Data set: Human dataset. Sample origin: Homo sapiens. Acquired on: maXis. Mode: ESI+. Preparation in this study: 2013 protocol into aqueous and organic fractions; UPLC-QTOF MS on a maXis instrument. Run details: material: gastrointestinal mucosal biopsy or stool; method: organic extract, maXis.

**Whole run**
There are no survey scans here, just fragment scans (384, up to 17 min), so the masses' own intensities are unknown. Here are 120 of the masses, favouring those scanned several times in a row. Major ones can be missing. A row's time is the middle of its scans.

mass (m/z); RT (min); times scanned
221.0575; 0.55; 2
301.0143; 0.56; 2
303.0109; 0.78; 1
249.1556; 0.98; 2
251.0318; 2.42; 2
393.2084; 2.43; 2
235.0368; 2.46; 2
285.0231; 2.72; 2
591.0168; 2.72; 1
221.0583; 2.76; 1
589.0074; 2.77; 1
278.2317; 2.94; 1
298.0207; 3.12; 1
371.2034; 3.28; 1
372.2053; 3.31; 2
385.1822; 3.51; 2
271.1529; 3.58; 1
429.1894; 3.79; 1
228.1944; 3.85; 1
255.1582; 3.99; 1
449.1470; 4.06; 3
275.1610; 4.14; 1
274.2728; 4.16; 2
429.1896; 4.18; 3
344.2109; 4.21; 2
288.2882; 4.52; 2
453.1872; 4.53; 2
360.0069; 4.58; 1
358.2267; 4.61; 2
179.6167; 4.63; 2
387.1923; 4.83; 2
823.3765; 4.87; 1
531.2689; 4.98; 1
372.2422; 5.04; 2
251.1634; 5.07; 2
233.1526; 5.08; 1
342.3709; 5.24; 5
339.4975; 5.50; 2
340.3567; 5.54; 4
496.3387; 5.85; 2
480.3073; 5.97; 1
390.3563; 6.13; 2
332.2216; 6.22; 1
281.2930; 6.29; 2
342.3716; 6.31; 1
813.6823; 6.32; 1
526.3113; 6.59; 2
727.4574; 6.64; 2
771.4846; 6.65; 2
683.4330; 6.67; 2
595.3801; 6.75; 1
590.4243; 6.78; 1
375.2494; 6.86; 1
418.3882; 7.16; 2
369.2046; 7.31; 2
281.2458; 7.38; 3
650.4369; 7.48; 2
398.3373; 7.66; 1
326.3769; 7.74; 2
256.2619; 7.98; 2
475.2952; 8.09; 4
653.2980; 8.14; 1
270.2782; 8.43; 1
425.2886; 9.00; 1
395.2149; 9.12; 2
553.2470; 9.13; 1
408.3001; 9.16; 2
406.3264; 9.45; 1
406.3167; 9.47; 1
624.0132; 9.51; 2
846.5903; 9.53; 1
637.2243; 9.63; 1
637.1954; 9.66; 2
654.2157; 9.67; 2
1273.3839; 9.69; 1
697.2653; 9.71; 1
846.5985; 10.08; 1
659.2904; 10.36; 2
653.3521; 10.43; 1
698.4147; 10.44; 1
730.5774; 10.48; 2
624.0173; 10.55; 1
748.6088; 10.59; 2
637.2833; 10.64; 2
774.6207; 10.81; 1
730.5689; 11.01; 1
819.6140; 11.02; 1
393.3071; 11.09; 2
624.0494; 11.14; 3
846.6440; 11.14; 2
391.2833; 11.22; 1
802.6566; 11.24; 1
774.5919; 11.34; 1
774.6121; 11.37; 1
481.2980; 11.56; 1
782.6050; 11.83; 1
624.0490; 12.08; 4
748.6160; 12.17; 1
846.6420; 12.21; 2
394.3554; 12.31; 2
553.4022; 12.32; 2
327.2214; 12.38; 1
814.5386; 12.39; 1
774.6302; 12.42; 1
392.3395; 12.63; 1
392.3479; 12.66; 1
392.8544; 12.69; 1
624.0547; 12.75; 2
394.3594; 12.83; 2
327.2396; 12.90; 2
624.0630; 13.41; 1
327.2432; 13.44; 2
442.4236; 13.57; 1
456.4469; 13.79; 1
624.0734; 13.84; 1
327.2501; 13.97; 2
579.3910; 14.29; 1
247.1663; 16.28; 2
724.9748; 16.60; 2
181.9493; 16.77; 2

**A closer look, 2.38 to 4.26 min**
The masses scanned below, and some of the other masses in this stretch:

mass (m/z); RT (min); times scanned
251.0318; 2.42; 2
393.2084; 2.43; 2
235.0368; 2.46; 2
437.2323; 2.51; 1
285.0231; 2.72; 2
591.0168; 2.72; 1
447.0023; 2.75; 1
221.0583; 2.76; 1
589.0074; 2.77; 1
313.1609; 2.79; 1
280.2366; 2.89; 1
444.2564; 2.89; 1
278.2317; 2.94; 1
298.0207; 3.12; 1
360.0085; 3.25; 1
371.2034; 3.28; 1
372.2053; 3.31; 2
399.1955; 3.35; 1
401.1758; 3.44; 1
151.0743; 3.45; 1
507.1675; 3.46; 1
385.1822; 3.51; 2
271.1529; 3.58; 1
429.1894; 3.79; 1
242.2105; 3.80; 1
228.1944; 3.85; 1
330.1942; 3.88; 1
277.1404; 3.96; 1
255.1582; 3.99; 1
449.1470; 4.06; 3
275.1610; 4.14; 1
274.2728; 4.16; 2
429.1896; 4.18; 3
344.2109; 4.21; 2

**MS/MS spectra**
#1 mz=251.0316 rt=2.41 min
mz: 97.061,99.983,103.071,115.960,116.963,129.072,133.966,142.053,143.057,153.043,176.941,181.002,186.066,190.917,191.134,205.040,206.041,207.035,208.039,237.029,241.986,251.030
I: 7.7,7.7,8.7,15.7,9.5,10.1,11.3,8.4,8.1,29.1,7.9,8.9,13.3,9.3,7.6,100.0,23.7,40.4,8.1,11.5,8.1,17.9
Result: Ion formula probably C10H8ClN4O2+. This scan alone may not settle the call.

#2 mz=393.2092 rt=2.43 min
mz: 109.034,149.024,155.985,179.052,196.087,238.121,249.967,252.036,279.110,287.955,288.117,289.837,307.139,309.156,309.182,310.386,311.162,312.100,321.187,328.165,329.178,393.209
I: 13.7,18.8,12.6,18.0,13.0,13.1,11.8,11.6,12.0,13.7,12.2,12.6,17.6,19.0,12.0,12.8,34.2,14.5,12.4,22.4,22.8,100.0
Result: Ion formula probably C16H34NaO9+. Another ion of the same compound would help confirm this. Some main peaks are unassigned, so the spectrum may be mixed.

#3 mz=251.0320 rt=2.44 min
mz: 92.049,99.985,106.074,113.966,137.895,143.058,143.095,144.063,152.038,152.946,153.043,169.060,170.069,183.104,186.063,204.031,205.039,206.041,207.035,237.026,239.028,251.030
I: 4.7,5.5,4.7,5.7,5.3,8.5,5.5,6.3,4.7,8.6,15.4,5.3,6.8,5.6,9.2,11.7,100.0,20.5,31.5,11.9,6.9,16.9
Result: Ion formula probably C10H8ClN4O2+. This scan alone may not settle the call.

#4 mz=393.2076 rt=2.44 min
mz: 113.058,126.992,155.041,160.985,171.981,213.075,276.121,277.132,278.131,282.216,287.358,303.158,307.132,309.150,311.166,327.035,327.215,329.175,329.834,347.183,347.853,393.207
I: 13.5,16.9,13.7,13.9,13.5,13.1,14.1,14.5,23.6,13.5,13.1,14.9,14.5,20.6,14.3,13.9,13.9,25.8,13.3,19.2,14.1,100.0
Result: Ion formula probably C16H34NaO9+. Another ion of the same compound would help confirm this. Some main peaks are unassigned, so the spectrum may be mixed.

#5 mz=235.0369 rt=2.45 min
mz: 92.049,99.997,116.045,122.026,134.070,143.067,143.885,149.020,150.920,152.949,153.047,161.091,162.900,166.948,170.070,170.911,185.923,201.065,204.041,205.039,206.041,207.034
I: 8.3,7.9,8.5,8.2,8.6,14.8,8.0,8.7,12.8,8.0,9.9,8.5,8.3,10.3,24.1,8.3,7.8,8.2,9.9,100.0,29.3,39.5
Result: By mass alone: 92.049 C6H6N+.

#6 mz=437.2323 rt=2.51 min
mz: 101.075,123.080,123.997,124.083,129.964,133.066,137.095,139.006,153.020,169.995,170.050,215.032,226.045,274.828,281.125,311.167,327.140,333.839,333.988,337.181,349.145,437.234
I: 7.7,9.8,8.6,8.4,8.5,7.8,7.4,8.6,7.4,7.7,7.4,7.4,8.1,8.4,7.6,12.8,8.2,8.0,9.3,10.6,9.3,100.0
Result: Ion formula probably C18H38NaO10+. Another ion of the same compound would help confirm this.

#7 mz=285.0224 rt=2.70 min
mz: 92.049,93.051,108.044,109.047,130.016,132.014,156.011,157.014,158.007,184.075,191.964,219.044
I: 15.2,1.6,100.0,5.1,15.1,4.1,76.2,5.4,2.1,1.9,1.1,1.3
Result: [M+H]+ of C10H9ClN4O2S; best candidate, uncertain: Sulfachloropyridazine, Nc1ccc(S(=O)(=O)Nc2ccc(Cl)nn2)cc1. (p = 0.65). Class: Benzene and substituted derivatives.
Possible structures for C10H9ClN4O2S [M+H]+ (probability):
- Sulfachloropyridazine, Nc1ccc(S(=O)(=O)Nc2ccc(Cl)nn2)cc1 (65%)
- Sulfaclozine, Nc1ccc(S(=O)(=O)Nc2cncc(Cl)n2)cc1 (6%)
- something else (29%)
Annotated peaks:
- 156.011: C6H6NO2S+
- 130.016: C4H5ClN3+
- 108.044: C6H6NO+
- 92.049: C6H6N+

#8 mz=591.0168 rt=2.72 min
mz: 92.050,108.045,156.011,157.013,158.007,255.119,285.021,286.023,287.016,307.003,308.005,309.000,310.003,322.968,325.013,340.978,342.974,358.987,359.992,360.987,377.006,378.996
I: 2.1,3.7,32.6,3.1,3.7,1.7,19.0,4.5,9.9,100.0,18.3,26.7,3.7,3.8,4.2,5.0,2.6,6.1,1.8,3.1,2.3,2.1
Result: Elutes with scan 7, and the two masses fit one molecule, C10H9ClN4O2S, as [M+H]+ there and [2M+Na]+ here. That would make the ion C20H18Cl2N8NaO4S2+.

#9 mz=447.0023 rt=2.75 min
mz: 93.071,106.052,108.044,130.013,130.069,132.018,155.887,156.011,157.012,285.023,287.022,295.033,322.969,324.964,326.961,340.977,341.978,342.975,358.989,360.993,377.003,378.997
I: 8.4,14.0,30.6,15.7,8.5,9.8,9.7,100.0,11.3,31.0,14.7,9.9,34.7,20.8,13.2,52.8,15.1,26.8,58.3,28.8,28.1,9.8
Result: By mass alone: 93.071 C7H9+.

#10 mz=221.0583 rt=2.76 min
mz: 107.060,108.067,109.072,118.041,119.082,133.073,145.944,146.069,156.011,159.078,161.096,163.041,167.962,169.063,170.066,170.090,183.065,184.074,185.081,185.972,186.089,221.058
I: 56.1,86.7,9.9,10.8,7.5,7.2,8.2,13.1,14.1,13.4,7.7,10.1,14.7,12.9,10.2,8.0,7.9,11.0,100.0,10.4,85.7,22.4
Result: Likely formula C10H9ClN4 ([M+H]+, ion C10H10ClN4+). (p = 0.85).
Annotated peaks:
- 221.058: C10H10ClN4+ (precursor)
- 185.081: C10H9N4+
- 107.060: C6H7N2+

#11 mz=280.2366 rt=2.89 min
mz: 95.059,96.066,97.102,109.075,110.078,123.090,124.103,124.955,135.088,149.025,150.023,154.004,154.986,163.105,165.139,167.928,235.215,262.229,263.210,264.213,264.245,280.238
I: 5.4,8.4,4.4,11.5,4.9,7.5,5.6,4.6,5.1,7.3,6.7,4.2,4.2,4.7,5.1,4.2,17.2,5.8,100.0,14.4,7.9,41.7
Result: Tentative formulas, best first: C16H30N3O+, score 0.93. Top candidate: [M+H]+ of C16H29N3O. Assuming C16H30N3O+: peaks explained: 263.210 C16H27N2O+, 262.229 C16H28N3+, 235.215 C15H27N2+, 165.139 C10H17N2+, 109.075 C6H9N2+, 97.102 C7H13+, 95.059 C5H7N2+. Precursor loses NH3 to 263.210, CH3NO to 235.215.

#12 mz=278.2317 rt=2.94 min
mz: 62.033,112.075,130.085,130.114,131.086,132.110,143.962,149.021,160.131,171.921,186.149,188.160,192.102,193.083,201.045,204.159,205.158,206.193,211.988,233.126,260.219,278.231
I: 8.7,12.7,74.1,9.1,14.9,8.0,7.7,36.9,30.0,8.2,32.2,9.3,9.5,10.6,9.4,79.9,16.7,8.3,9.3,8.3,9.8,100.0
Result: Ion formula probably C14H32NO4+.

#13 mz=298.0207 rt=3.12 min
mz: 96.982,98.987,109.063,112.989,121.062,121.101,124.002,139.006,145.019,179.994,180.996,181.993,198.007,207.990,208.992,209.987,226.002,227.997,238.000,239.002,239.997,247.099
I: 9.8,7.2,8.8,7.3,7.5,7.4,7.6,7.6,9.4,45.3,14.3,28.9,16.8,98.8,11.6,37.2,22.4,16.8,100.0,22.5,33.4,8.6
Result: Precursor loses C2H4O2 to 238.000.

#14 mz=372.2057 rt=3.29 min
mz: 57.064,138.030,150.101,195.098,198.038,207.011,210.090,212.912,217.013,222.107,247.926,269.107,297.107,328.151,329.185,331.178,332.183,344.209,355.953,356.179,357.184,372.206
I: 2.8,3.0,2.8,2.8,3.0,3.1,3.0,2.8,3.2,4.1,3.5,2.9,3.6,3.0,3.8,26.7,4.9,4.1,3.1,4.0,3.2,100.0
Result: Ion formula probably C24H26N3O+.

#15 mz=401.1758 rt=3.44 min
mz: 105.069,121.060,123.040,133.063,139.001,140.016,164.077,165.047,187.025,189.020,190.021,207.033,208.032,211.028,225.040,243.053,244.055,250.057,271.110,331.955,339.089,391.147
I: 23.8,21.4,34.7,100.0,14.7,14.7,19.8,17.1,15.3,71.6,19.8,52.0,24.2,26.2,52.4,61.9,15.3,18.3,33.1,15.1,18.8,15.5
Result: Unknown.

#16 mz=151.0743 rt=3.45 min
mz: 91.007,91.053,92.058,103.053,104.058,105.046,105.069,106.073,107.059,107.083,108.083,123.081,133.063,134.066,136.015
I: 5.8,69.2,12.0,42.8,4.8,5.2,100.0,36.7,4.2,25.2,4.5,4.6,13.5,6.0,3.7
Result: Ion formula probably C9H11O2+. This scan alone may not settle the call. (p = 0.77).
Annotated peaks:
- 123.081: C8H11O+
- 105.069: C8H9+
- 103.053: C8H7+
- 91.053: C7H7+

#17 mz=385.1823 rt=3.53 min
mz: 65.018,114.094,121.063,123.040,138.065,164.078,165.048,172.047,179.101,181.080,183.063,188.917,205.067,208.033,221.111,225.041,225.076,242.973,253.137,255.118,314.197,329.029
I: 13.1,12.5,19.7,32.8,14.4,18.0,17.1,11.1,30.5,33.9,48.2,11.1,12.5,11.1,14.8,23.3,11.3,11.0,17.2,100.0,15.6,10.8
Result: Ion formula probably C19H29O8+. Some main peaks are unassigned, so the spectrum may be mixed.

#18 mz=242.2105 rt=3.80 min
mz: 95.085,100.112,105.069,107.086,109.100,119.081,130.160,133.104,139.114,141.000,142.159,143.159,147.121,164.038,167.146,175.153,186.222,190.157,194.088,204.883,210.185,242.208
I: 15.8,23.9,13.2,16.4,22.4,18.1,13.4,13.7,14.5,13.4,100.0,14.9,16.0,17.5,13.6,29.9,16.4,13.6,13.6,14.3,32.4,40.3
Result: Composition C14H28NO2+; not identified further. (p = 0.94).
Annotated peaks:
- 242.208: C14H28NO2+ (precursor)
- 210.185: C13H24NO+
- 186.222: C12H28N+
- 142.159: C9H20N+
- 130.160: C8H20N+
- 109.100: C8H13+
- 107.086: C8H11+
- 105.069: C8H9+
- 100.112: C6H14N+
- 95.085: C7H11+

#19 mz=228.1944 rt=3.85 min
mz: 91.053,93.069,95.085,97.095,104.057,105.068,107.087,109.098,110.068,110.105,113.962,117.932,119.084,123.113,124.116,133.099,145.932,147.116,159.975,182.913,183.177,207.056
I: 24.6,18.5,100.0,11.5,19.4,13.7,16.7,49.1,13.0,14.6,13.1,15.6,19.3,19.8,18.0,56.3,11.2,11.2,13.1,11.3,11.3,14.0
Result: Ion formula probably C13H26NO2+. Some main peaks are unassigned, so the spectrum may be mixed.

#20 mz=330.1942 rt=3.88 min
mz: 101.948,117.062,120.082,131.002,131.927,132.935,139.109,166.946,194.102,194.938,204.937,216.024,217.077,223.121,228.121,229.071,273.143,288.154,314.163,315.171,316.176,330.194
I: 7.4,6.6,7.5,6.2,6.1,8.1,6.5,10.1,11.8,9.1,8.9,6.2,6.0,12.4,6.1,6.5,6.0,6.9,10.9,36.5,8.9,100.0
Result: [M+H]+ of C22H23N3; best candidate, uncertain: new fuchsin free base, CC1=CC(=C(c2ccc(N)c(C)c2)c2ccc(N)c(C)c2)C=CC1=N.

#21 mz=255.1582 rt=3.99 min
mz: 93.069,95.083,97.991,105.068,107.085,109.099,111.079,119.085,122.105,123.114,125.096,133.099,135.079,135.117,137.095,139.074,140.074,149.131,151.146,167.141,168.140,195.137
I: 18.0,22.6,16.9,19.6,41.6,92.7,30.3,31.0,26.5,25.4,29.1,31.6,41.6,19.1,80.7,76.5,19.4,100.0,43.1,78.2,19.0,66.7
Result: Composition C14H23O4+; not identified further. (p = 1.00).
Annotated peaks:
- 195.137: C12H19O2+
- 149.131: C11H17+
- 139.074: C8H11O2+
- 137.095: C9H13O+
- 135.117: C10H15+
- 135.079: C9H11O+
- 125.096: C8H13O+
- 119.085: C9H11+
- 111.079: C7H11O+
- 107.085: C8H11+
- 105.068: C8H9+
- 93.069: C7H9+

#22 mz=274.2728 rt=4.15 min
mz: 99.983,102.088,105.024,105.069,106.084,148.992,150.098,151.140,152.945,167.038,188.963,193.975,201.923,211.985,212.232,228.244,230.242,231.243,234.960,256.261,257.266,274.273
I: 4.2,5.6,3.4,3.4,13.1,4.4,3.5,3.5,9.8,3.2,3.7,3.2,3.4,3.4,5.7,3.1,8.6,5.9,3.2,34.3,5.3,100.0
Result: Composition C16H36NO2+; not identified further.

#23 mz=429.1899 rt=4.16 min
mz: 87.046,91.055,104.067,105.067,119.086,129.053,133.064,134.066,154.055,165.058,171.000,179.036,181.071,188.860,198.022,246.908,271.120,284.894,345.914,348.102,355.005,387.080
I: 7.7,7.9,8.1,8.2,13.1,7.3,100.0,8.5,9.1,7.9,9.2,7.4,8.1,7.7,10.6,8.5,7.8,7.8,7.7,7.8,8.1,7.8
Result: Ion formula probably C24H29O7+. (p = 0.57).
Annotated peaks:
- 181.071: C6H13O6+
- 133.064: C9H9O+
- 129.053: C6H9O3+
- 119.086: C9H11+
- 91.055: C7H7+

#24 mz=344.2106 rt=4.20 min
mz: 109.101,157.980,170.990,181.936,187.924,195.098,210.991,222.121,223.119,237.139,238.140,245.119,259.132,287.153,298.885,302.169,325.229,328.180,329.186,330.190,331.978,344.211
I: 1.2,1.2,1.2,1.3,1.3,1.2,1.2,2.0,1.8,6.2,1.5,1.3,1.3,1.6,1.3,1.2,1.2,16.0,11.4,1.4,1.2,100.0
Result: Likely formula C23H25N3 ([M+H]+, ion C23H26N3+). (p = 0.81).
Possible structures for C23H25N3 [M+H]+ (probability):
- Methyl violet 2B free base, CN(C)c1ccc(C(=C2C=CC(=N)C=C2)c2ccc(N(C)C)cc2)cc1 (38%)
- something else (62%)
Annotated peaks:
- 344.211: C23H26N3+ (precursor)
- 328.180: C22H22N3+
- 287.153: C20H19N2+
- 237.139: C16H17N2+
- 109.101: C8H13+

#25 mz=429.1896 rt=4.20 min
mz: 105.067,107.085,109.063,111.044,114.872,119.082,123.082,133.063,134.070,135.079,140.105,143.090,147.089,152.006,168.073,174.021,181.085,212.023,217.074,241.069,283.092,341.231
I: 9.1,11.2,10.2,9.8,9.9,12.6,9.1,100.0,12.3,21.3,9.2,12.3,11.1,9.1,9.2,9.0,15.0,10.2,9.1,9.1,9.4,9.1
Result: Ion formula probably C24H29O7+. This scan alone may not settle the call. (p = 0.88).
Annotated peaks:
- 241.069: C11H13O6+
- 181.085: C10H13O3+
- 135.079: C9H11O+
- 133.063: C9H9O+
- 111.044: C6H7O2+
- 107.085: C8H11+

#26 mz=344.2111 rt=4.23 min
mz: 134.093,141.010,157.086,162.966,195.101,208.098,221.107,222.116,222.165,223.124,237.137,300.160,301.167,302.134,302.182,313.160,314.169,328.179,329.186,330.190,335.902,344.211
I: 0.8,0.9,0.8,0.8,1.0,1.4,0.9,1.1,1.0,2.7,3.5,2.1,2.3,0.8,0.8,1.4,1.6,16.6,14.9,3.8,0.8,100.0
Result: Likely formula C23H25N3 ([M+H]+, ion C23H26N3+). (p = 0.72).
Possible structures for C23H25N3 [M+H]+ (probability):
- CN=C1C=CC(=C(c2ccc(NC)cc2)c2ccc(N(C)C)cc2)C=C1 (23%)
- Methyl violet 2B free base, CN(C)c1ccc(C(=C2C=CC(=N)C=C2)c2ccc(N(C)C)cc2)cc1 (17%)
- CC1=CC(=C(c2ccc(N(C)C)cc2)c2ccc(N)c(C)c2)C=CC1=N (in silico) (4%)
- something else (56%)
Annotated peaks:
- 344.211: C23H26N3+ (precursor)
- 328.179: C22H22N3+
- 301.167: C21H21N2+
- 237.137: C16H17N2+
- 223.124: C15H15N2+
- 221.107: C15H13N2+

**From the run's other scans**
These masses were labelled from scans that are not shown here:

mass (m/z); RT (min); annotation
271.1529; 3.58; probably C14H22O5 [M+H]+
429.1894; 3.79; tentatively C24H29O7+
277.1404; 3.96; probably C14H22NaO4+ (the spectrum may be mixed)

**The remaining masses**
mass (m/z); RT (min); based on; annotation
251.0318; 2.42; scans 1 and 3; tentatively C10H8ClN4O2+
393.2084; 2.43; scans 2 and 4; tentatively C16H34NaO9+ (the spectrum may be mixed)
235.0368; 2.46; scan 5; unassigned
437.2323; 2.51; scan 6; tentatively C18H38NaO10+
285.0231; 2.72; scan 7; tentatively Sulfachloropyridazine, C10H9ClN4O2S [M+H]+, often an added standard
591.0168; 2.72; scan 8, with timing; probably [2M+Na]+ of the molecule that gives 285.0231 (tentatively Sulfachloropyridazine), often an added standard
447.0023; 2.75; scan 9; unassigned
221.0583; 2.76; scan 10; probably C10H9ClN4 [M+H]+
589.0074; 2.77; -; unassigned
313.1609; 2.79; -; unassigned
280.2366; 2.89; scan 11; unassigned
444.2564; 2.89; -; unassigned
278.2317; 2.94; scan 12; tentatively C14H32NO4+
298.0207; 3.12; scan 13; unassigned
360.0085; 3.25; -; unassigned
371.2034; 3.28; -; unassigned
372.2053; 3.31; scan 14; tentatively C24H26N3O+
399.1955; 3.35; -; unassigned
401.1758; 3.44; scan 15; unassigned
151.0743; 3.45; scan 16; tentatively C9H11O2+
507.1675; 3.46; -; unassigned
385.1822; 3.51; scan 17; tentatively C19H29O8+ (the spectrum may be mixed)
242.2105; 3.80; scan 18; C14H28NO2+
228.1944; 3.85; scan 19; tentatively C13H26NO2+ (the spectrum may be mixed)
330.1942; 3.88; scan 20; tentatively new fuchsin free base, C22H23N3 [M+H]+, usually a lab contaminant
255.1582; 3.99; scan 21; C14H23O4+
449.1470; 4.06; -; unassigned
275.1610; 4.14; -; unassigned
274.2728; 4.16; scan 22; probably C16H36NO2+
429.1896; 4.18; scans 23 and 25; tentatively C24H29O7+
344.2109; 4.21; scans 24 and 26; probably C23H25N3 [M+H]+

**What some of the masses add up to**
- At 2.72 min, 2 masses probably come from one molecule, tentatively Sulfachloropyridazine (C10H9ClN4O2S), often an added standard: 285.0231 [M+H]+ and 591.0168 [2M+Na]+.